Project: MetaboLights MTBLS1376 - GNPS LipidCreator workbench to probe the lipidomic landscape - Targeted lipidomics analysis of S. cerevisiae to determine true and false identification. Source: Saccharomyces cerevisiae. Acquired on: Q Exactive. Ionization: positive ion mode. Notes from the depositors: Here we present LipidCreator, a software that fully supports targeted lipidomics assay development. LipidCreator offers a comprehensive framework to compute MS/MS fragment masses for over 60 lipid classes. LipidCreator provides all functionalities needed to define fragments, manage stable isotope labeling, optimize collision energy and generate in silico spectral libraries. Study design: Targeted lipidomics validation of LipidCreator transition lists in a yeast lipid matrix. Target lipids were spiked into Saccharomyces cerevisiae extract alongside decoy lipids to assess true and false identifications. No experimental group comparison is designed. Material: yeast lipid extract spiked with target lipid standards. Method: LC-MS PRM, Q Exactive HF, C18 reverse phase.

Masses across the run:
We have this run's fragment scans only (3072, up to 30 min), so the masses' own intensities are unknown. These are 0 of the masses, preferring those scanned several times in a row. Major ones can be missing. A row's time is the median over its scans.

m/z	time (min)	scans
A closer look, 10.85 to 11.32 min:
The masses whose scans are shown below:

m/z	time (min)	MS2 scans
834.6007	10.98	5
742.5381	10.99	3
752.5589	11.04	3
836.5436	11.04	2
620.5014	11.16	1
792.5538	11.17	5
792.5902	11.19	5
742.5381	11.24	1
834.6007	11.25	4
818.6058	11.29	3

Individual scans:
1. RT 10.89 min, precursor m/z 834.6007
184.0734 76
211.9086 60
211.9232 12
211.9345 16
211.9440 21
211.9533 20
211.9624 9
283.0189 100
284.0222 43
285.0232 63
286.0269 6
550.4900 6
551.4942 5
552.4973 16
Lipid: PC 40:6 (C48H84NO8P, [M+H]+).

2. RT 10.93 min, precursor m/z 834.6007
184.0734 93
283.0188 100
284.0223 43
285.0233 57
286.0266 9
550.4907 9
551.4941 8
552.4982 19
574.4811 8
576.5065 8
Fragments are those of a phosphatidylcholine. Mass fits PC 40:6, C48H84NO8P, as [M+H]+.

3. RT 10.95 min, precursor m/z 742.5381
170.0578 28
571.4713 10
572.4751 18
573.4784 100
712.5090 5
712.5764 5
Likely formula C41H76NO8P ([M+H]+, ion C41H77NO8P+). This scan alone may not settle the call. Confidence 0.91.

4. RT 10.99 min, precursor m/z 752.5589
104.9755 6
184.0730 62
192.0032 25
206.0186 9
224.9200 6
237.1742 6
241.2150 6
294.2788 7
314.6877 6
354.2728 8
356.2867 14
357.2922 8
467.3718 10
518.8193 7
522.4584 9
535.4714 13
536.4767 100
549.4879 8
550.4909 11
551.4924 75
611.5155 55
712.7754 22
Fragment formulas: 611.5155 C37H72O4P+, 549.4879 C35H65O4+, 535.4714 C34H63O4+, 294.2788 C19H36NO+. Tentative composition C43H79NO7P+. Confidence 0.58.

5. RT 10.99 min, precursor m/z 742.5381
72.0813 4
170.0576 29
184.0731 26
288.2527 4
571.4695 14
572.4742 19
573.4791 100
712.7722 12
Peaks explained: 288.2527 C16H34NO3+, 170.0576 C4H13NO4P+, 72.0813 C4H10N+. Likely formula C41H76NO8P ([M+H]+, ion C41H77NO8P+). Confidence 0.86. Likely class: Glycerophospholipids.
Chance of each structure for C41H76NO8P [M+H]+:
  CCCCCC=CCC=CCC=CCCCCC(=O)OC(COC(=O)CCCCCCCCCCCCCCC)COP(=O)(O)OCCN(C)C: 6%
  CCCCCC=CCC=CCCCCCCCC(=O)OCC(COP(=O)(O)OCCN(C)C)OC(=O)CCCCCCCC=CCCCCCC: 4%
  other: 90%

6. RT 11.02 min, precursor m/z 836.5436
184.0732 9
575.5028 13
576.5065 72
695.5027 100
Assigned ions: 695.5027 C40H72O7P+, 575.5028 C37H67O4+. Composition C46H79NO10P+; not identified further. Confidence 0.96.

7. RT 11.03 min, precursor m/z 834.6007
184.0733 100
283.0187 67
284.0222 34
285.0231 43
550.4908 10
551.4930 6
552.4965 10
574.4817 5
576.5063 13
PC 40:6, C48H84NO8P, [M+H]+; phosphatidylcholine by its class-specific fragments.

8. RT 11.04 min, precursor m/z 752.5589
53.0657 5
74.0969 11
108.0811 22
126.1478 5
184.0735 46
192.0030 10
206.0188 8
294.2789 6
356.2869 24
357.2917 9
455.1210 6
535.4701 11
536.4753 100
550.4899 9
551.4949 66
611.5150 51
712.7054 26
Assigned ions: 108.0811 C7H10N+, 74.0969 C4H12N+. Tentative composition C43H79NO7P+.

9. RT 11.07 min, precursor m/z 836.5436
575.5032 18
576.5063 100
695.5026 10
Assigned ions: 695.5026 C40H72O7P+, 575.5032 C37H67O4+. Tentative composition C46H79NO10P+.

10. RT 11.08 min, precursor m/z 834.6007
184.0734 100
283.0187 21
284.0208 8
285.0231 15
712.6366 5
PC 40:6, C48H84NO8P, [M+H]+; phosphatidylcholine by its class-specific fragments.

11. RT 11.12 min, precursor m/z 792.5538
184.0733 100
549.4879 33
Tentative composition C45H79NO8P+. Confidence 0.70.

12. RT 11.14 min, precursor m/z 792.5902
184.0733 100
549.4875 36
Lipid: PC O-38:6 (C46H82NO7P, [M+H]+). Only the total of carbons and double bonds is known.

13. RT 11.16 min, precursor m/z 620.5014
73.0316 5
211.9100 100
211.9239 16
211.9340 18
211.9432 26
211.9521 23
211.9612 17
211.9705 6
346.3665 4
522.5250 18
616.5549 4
Composition C34H71NO6P+; not identified further. This scan alone may not settle the call. Some main peaks are unassigned, so the spectrum may be mixed.

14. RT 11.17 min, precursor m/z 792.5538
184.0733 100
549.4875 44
Tentative composition C45H79NO8P+. Confidence 0.70.

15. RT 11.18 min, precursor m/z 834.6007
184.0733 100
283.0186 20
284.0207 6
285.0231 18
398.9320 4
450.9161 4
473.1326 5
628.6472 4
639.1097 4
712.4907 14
PC 40:6, C48H84NO8P, [M+H]+; phosphatidylcholine by its class-specific fragments. Sum composition; the individual chains are not resolved.

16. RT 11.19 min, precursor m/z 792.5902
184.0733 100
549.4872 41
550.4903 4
Level 3: PC O-38:6 | C46H82NO7P | [M+H]+.

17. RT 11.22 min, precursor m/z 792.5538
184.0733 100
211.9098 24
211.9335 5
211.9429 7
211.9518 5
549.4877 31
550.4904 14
Tentative composition C45H79NO8P+. Confidence 0.70.

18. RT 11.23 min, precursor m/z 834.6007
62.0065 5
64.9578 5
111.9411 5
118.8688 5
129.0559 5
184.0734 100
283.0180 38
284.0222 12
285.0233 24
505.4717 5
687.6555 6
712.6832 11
Fragments are those of a phosphatidylcholine. Mass fits PC 40:6, C48H84NO8P, as [M+H]+.

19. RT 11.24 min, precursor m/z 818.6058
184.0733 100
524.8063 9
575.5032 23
[M+H]+ of PC O-40:7, C48H84NO7P (rule-based lipid annotation).

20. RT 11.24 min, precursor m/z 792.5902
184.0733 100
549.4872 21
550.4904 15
ether phosphatidylcholine; PC O-38:6; C46H82NO7P; [M+H]+.

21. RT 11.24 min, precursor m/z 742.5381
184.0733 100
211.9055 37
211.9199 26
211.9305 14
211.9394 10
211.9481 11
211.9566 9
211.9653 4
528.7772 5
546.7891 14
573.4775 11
Composition C41H77NO8P+; not identified further. Some main peaks are unassigned, so the spectrum may be mixed.

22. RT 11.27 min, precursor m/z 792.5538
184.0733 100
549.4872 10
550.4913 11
Tentative composition C45H79NO8P+. Confidence 0.70.

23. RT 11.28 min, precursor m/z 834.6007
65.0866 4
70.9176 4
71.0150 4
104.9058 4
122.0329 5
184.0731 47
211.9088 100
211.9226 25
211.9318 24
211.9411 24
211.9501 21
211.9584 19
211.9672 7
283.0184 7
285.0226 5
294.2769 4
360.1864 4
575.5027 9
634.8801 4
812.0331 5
Tentative composition C48H85NO8P+. This scan alone may not settle the call. Some main peaks are unassigned, so the spectrum may be mixed.

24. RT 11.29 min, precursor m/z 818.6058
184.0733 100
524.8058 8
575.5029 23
[M+H]+ of PC O-40:7, C48H84NO7P (rule-based lipid annotation).

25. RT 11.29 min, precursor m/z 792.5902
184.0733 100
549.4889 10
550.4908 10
[M+H]+ of PC O-38:6, C46H82NO7P (rule-based lipid annotation). Only the total of carbons and double bonds is known.

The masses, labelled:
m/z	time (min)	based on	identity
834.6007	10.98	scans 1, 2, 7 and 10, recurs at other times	PC 40:6, C48H84NO8P [M+H]+ (perhaps background, or a peak's tail)
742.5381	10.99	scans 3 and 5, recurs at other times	probably C41H76NO8P [M+H]+ (perhaps background, or a peak's tail)
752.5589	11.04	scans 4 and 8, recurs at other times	tentatively C43H79NO7P+ (perhaps background, or a peak's tail)
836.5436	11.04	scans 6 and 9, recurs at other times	C46H79NO10P+ (perhaps background, or a peak's tail)
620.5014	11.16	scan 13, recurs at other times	probably C34H71NO6P+ (the spectrum may be mixed) (perhaps background, or a peak's tail)
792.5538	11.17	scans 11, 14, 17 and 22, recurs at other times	tentatively C45H79NO8P+ (perhaps background, or a peak's tail)
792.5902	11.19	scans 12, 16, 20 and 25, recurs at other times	PC O-38:6, C46H82NO7P [M+H]+ (perhaps background, or a peak's tail)
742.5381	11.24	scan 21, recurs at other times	probably C41H77NO8P+ (the spectrum may be mixed) (perhaps background, or a peak's tail)
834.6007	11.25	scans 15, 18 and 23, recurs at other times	PC 40:6, C48H84NO8P [M+H]+ (perhaps background, or a peak's tail)
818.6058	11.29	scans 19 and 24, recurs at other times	PC O-40:7, C48H84NO7P [M+H]+ (perhaps background, or a peak's tail)